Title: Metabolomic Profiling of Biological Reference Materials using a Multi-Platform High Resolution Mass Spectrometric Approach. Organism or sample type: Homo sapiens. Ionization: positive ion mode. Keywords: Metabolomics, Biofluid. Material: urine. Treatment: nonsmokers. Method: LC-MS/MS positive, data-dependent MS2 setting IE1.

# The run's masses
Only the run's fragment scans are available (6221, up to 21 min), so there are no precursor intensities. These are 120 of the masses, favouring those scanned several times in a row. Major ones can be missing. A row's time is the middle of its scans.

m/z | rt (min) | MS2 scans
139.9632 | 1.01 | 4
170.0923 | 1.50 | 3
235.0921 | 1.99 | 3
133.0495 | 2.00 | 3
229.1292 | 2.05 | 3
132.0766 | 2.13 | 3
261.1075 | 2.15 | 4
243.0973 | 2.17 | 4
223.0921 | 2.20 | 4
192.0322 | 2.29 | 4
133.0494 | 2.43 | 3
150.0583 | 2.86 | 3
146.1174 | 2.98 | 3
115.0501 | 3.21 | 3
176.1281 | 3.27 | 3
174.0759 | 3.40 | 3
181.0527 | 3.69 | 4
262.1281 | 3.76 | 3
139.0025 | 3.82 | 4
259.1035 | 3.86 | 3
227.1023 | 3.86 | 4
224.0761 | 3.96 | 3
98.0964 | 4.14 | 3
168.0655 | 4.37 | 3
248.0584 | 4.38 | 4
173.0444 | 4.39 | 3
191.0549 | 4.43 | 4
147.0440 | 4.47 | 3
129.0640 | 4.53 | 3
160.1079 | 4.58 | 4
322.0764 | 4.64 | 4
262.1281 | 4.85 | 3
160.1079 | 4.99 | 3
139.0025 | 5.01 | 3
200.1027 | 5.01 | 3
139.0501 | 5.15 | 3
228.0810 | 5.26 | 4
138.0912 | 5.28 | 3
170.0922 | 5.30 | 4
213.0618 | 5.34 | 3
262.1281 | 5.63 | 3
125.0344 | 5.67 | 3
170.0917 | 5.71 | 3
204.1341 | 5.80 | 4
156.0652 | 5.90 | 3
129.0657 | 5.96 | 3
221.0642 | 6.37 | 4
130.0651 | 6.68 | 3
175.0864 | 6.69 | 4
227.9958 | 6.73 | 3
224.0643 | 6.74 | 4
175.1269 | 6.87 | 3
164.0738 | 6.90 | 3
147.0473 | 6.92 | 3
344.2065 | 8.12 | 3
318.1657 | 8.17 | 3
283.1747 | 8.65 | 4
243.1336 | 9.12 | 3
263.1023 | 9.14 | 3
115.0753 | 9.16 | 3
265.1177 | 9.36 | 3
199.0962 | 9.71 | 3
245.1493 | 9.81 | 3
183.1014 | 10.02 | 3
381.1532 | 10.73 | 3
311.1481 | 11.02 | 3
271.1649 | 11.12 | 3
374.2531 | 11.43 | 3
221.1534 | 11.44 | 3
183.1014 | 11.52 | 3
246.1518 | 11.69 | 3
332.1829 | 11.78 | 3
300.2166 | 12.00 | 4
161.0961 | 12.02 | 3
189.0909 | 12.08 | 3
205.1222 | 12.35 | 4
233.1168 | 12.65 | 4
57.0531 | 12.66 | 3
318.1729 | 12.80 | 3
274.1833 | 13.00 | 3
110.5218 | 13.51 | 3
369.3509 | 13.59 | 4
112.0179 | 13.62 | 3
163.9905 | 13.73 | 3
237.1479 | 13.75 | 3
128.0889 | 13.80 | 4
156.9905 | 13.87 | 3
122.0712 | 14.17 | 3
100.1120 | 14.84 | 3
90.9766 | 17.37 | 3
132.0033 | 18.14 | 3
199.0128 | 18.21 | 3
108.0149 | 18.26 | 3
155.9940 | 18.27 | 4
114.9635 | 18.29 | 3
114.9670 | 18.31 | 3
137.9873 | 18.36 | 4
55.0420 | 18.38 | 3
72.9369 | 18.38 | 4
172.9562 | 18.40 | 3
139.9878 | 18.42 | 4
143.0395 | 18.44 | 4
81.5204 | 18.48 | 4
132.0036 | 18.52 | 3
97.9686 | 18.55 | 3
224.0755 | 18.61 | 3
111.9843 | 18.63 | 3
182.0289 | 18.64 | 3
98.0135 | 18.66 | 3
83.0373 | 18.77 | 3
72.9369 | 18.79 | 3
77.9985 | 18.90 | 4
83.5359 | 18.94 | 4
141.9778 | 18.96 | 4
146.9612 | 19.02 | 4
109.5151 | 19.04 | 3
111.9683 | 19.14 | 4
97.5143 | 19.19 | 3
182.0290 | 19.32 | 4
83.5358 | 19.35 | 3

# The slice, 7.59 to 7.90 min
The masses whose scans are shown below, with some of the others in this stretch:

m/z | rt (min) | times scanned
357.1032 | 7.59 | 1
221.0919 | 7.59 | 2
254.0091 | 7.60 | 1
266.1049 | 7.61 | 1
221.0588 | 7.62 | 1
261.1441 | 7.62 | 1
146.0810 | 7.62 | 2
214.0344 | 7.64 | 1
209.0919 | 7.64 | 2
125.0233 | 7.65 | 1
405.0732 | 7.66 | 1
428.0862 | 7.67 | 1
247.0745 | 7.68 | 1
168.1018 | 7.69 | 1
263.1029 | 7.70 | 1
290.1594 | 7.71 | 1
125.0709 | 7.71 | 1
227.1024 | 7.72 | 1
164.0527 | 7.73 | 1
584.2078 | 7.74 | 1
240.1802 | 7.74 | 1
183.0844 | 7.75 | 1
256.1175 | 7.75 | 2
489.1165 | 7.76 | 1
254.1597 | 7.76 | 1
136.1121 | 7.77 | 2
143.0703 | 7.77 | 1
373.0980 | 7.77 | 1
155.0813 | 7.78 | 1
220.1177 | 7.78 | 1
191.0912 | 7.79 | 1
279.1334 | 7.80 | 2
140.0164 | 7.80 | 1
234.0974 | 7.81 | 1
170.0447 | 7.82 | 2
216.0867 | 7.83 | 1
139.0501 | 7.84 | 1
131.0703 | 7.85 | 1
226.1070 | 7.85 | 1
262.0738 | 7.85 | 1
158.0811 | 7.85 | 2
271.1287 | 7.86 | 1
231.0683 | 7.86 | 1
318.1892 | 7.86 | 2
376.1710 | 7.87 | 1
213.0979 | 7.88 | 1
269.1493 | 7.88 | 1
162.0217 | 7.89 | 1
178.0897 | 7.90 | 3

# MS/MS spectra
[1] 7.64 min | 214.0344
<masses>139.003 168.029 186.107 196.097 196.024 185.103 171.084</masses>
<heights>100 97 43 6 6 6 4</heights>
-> [M+H]+ of C8H7NO6, probably 5-((carboxymethyl)-carbamoyl)furan-2-carboxylic acid, O=C(O)CNC(=O)c1ccc(C(=O)O)o1. Estimated probability 0.72.
Ranked candidates for C8H7NO6 [M+H]+: 5-((carboxymethyl)-carbamoyl)furan-2-carboxylic acid, O=C(O)CNC(=O)c1ccc(C(=O)O)o1 (72%) | other (28%)
Fragment ions: 168.029 C7H6NO4+ (CH2O2 lost) | 196.024 C8H6NO5+ (H2O lost)

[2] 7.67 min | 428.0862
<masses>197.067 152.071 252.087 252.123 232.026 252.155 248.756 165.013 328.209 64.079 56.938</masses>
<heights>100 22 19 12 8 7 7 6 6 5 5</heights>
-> By mass alone: 152.071 C8H10NO2+.

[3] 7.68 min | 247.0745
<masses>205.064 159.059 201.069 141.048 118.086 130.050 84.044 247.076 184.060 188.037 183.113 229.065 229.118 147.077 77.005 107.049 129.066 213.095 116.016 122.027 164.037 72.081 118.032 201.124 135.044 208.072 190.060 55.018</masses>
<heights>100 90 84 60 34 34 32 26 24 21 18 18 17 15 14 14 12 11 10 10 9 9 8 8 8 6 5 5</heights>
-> Likely formula C9H14N2O4S ([M+H]+, ion C9H15N2O4S+). Estimated probability 0.82.
Ranked candidates for C9H14N2O4S [M+H]+: CC(=O)NC(CSC1CNC(=O)C1)C(=O)O (in silico) (12%) | other (88%)
Fragment ions: 55.018 C3H3O+ | 72.081 C4H10N+ | 77.005 C2H5OS+ | 84.044 C4H6NO+ | 107.049 C7H7O+ | 116.016 C4H6NOS+ | 118.032 C4H8NOS+ | 118.086 C5H12NO2+ | 122.027 C3H8NO2S+ | 129.066 C5H9N2O2+ | 130.050 C5H8NO3+ | 135.044 C8H7O2+ | 141.048 C6H9N2S+ | 147.077 C5H11N2O3+ (C4H4OS lost) | 159.059 C6H11N2OS+ (C3H4O3 lost) | 164.037 C5H10NO3S+ (C4H5NO lost) | 183.113 C9H15N2O2+ (O2S lost) | 184.060 C8H10NO4+ (CH5NS lost) | 188.037 C7H10NO3S+ (C2H5NO lost) | 201.069 C8H13N2O2S+ (CH2O2 lost) | 205.064 C7H13N2O3S+ (C2H2O lost) | 247.076 precursor

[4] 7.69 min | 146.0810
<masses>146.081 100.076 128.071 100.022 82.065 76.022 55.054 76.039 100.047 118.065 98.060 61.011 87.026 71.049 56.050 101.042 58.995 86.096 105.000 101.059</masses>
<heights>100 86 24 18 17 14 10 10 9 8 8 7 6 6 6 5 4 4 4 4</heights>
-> Likely formula C6H11NO3 ([M+H]+, ion C6H12NO3+). Estimated probability 0.89.
Ranked candidates for C6H11NO3 [M+H]+: O=C(O)C1CCC(O)CN1 (11%) | 2-[[(E)-4-hydroxybut-2-en-2-yl]amino]acetic acid, CC(=CCO)NCC(=O)O (6%) | 6-amino-2-oxohexanoic acid, NCCCCC(=O)C(=O)O (4%) | other (79%)
Fragment ions: 55.054 C4H7+ (C2H5NO3 lost) | 56.050 C3H6N+ (C3H6O3 lost) | 71.049 C4H7O+ (C2H5NO2 lost) | 76.039 C2H6NO2+ (C4H6O lost) | 82.065 C5H8N+ (CH2O2 + H2O lost) | 98.060 C5H8NO+ (CH4O2 lost) | 100.076 C5H10NO+ (CH2O2 lost) | 101.059 C5H9O2+ (CH3NO lost) | 128.071 C6H10NO2+ (H2O lost) | 146.081 precursor

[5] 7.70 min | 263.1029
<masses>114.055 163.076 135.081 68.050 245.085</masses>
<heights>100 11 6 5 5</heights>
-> Likely formula C13H14N2O4 ([M+H]+, ion C13H15N2O4+). Estimated probability 0.86.
Fragment ions: 68.050 C4H6N+ | 114.055 C5H8NO2+ | 135.081 C9H11O+ | 163.076 C10H11O2+

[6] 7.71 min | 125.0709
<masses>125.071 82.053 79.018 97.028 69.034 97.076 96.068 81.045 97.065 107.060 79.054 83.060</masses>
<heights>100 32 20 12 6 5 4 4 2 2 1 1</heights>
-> Likely formula C6H8N2O ([M+H]+, ion C6H9N2O+). Estimated probability 0.74.
Fragment ions: 69.034 C4H5O+ (C2H4N2 lost) | 79.018 C5H3O+ (CH6N2 lost) | 81.045 C4H5N2+ (C2H4O lost) | 83.060 C4H7N2+ (C2H2O lost) | 97.076 C5H9N2+ (CO lost) | 107.060 C6H7N2+ (H2O lost) | 125.071 precursor

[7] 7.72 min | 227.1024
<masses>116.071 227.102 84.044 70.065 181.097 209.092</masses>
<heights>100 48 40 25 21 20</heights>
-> [M+H]+, C10H14N2O4, C(=O)(C1CCC(=O)N1)N1CCCC1C(=O)O, PyroGlu-Pro [level 2] No standard was run, so an isomer is possible.
Fragment ions: 70.065 C4H8N+ pyrrolinium (proline/pyrrolidine immonium) | 84.044 C4H6NO+ (*C1CCC(=O)N1) | 116.071 C5H10NO2+ | 181.097 C9H13N2O2+ (CH2O2 lost) | 209.092 C10H13N2O3+ (H2O lost) | 227.102 precursor

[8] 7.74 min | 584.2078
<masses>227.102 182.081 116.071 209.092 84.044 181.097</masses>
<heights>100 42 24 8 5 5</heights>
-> Tentative composition C25H34N3O13+. Estimated probability 0.73.
Fragment ions: 84.044 C4H6NO+ | 116.071 C5H10NO2+ | 181.097 C9H13N2O2+ | 182.081 C9H12NO3+ | 209.092 C10H13N2O3+ | 227.102 C10H15N2O4+

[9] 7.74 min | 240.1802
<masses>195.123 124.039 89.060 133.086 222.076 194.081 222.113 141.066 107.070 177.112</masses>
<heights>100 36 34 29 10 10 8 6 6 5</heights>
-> Tentatively 3,6,9,12-Tetraoxatetradecan-1-ol, CCOCCOCCOCCOCCO (C10H22O5, [M+NH4]+). Estimated probability 0.69.
Ranked candidates for C10H22O5 [M+NH4]+: 3,6,9,12-Tetraoxatetradecan-1-ol, CCOCCOCCOCCOCCO (69%) | other (31%)
Fragment ions: 89.060 C4H9O2+ | 107.070 C4H11O3+ | 177.112 C8H17O4+ | 195.123 C8H19O5+ (C2H7N lost)

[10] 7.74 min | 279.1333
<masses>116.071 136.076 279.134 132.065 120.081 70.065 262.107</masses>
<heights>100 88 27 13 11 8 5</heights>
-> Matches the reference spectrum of tyrosyl-proline. Formula C14H18N2O4, ion [M+H]+, structure NC(Cc1ccc(O)cc1)C(=O)N1CCCC1C(=O)O.
Fragment ions: 70.065 C4H8N+ pyrrolinium (proline/pyrrolidine immonium) | 116.071 C5H10NO2+ (*N1CCCC1C(=O)O) | 120.081 C8H10N+ phenylalanine immonium | 132.065 C5H10NO3+ | 136.076 C8H10NO+ tyrosine immonium | 262.107 C14H16NO4+ (NH3 lost) | 279.134 precursor

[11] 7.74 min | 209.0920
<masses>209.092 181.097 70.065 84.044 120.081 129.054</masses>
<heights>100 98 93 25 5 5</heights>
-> Composition C10H13N2O3+; not identified further. Estimated probability 1.00. Likely class: Carboxylic acids and derivatives.
Fragment ions: 70.065 C4H8N+ | 84.044 C4H6NO+ | 120.081 C8H10N+ (C2H3NO3 lost) | 129.054 C6H9O3+ (C4H4N2 lost) | 181.097 C9H13N2O2+ (CO lost) | 209.092 precursor

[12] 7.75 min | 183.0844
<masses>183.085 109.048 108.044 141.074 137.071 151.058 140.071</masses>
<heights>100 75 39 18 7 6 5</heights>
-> Composition C9H12NO3+; not identified further. The selected precursor is its M+1 isotope peak.

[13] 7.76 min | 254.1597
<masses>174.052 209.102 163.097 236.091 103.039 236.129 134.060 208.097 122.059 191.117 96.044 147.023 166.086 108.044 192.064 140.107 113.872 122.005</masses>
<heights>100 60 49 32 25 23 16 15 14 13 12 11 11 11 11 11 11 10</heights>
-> Mass differences fit C2H7N to 209.102, C3H9NO2 to 163.097. By mass alone: 163.097 C7H15O4+.

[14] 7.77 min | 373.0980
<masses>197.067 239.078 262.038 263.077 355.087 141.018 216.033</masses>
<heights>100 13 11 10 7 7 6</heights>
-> Mass differences fit C6H8O6 to 197.067. By mass alone: 141.018 C6H5O4+. Tentative formulas, best first: C13H17N4O9+ 0.14.

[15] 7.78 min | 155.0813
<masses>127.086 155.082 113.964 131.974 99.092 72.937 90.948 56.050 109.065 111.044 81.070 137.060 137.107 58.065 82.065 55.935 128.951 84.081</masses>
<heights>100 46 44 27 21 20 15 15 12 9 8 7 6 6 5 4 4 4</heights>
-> [M+H]+ of C7H10N2O2; probably Cyclo-prolylglycine, O=C1NCC(=O)N2CCCC12 or a near isomer. Estimated probability 0.79.
Fragment ions: 56.050 C3H6N+ (C4H5NO2 lost) | 58.065 C3H8N+ (C4H3NO2 lost) | 81.070 C6H9+ (CH2N2O2 lost) | 82.065 C5H8N+ (C2H3NO2 lost) | 84.081 C5H10N+ (C2HNO2 lost) | 99.092 C5H11N2+ (C2O2 lost) | 111.044 C6H7O2+ (CH4N2 lost) | 127.086 C6H11N2O+ (CO lost) | 155.082 precursor

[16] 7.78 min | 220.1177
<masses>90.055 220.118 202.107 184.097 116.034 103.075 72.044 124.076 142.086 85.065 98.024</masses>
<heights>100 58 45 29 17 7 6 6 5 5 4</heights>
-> Putatively pantothenic acid (C9H17NO5, [M+H]+): CC(C)(CO)C(O)C(=O)NCCC(=O)O.
Fragment ions: 72.044 C3H6NO+ | 85.065 C5H9O+ | 90.055 C3H8NO2+ | 98.024 C4H4NO2+ | 103.075 C5H11O2+ (*C(O)C(C)(C)CO) | 116.034 C4H6NO3+ (*C(=O)NCCC(=O)O) | 124.076 C7H10NO+ | 142.086 C7H12NO2+ (C2H6O3 lost) | 184.097 C9H14NO3+ (2 H2O lost) | 202.107 C9H16NO4+ (H2O lost) | 220.118 precursor

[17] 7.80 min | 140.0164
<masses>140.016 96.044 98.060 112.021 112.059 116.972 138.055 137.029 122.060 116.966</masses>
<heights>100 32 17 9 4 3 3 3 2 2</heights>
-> Tentative composition C6H6NOS+. Estimated probability 0.66.
Fragment ions: 96.044 C5H6NO+ (CS lost) | 112.021 C5H6NS+ (CO lost) | 140.016 precursor

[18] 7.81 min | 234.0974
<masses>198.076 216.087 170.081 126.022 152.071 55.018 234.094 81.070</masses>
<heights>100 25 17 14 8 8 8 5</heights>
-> Likely formula C9H15NO6 ([M+H]+, ion C9H16NO6+). Estimated probability 0.98.
Ranked candidates for C9H15NO6 [M+H]+: CC(C)(C(=O)O)C(O)C(=O)NCCC(=O)O (50%) | other (50%)
Fragment ions: 55.018 C3H3O+ | 81.070 C6H9+ | 152.071 C8H10NO2+ | 170.081 C8H12NO3+ (CH2O2 + H2O lost) | 198.076 C9H12NO4+ (2 H2O lost) | 216.087 C9H14NO5+ (H2O lost) | 234.094 precursor

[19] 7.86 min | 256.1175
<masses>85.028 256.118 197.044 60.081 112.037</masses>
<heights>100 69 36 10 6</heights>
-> Tentatively 2-furoylcarnitine, C[N+](C)(C)CC(CC(=O)[O-])OC(=O)c1ccco1 (C12H17NO5, [M+H]+). Estimated probability 0.64.
Ranked candidates for C12H17NO5 [M+H]+: 2-furoylcarnitine, C[N+](C)(C)CC(CC(=O)[O-])OC(=O)c1ccco1 (64%) | other (36%)
Fragment ions: 60.081 C3H10N+ | 85.028 C4H5O2+ | 197.044 C9H9O5+ (C3H9N lost) | 256.118 precursor

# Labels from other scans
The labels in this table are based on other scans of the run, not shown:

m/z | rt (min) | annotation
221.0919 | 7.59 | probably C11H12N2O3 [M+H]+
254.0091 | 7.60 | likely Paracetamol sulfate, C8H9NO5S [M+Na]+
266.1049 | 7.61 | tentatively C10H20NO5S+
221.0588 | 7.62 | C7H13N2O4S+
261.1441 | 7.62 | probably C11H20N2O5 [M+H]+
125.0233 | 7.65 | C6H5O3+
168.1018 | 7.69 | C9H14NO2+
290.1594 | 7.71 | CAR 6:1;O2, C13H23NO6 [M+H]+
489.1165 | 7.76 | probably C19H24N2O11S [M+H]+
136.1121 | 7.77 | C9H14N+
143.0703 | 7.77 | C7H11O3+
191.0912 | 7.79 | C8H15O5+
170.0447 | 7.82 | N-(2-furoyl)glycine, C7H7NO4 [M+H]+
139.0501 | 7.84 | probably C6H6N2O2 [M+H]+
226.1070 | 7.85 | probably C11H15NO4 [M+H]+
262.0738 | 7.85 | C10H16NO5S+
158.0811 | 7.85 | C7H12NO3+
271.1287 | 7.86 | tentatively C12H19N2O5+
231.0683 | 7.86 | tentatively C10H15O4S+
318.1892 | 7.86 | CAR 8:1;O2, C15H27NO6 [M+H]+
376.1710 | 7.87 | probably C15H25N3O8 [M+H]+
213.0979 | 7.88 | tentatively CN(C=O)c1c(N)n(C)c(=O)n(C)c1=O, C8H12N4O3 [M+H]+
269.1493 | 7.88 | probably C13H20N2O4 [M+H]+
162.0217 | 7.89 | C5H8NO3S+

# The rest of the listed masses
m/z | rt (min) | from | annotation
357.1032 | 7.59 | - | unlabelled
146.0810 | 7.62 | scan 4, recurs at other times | probably C6H11NO3 [M+H]+ (perhaps background, or a peak's tail)
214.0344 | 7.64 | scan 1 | likely 5-((carboxymethyl)-carbamoyl)furan-2-carboxylic acid, C8H7NO6 [M+H]+
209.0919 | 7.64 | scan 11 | C10H13N2O3+
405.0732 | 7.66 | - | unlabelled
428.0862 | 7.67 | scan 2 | unlabelled
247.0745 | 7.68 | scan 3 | probably C9H14N2O4S [M+H]+
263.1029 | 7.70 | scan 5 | probably C13H14N2O4 [M+H]+
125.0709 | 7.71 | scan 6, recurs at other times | probably C6H8N2O [M+H]+ (perhaps background, or a peak's tail)
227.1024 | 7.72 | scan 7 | putatively PyroGlu-Pro, C10H14N2O4 [M+H]+
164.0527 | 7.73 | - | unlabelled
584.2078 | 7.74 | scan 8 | tentatively C25H34N3O13+
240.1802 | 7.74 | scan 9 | tentatively 3,6,9,12-Tetraoxatetradecan-1-ol, C10H22O5 [M+NH4]+, usually a lab contaminant
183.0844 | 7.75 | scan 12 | perhaps an isotope peak of C9H12NO3+
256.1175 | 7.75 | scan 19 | tentatively 2-furoylcarnitine, C12H17NO5 [M+H]+
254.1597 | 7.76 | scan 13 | unlabelled
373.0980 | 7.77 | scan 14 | unlabelled
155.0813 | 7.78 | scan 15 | likely Cyclo-prolylglycine or an isomer, C7H10N2O2 [M+H]+
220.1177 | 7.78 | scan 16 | putatively pantothenic acid, C9H17NO5 [M+H]+
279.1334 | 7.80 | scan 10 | putatively tyrosyl-proline, C14H18N2O4 [M+H]+
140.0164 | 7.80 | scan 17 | tentatively C6H6NOS+
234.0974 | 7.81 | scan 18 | probably C9H15NO6 [M+H]+
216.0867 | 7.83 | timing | probably [M+H-H2O]+ of the molecule that gives 234.0974 (C9H15NO6)
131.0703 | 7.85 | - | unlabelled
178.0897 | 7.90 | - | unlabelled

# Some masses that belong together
- At 7.81 min, 2 masses probably come from one molecule, C9H15NO6: 234.0974 [M+H]+ and 216.0867 [M+H-H2O]+.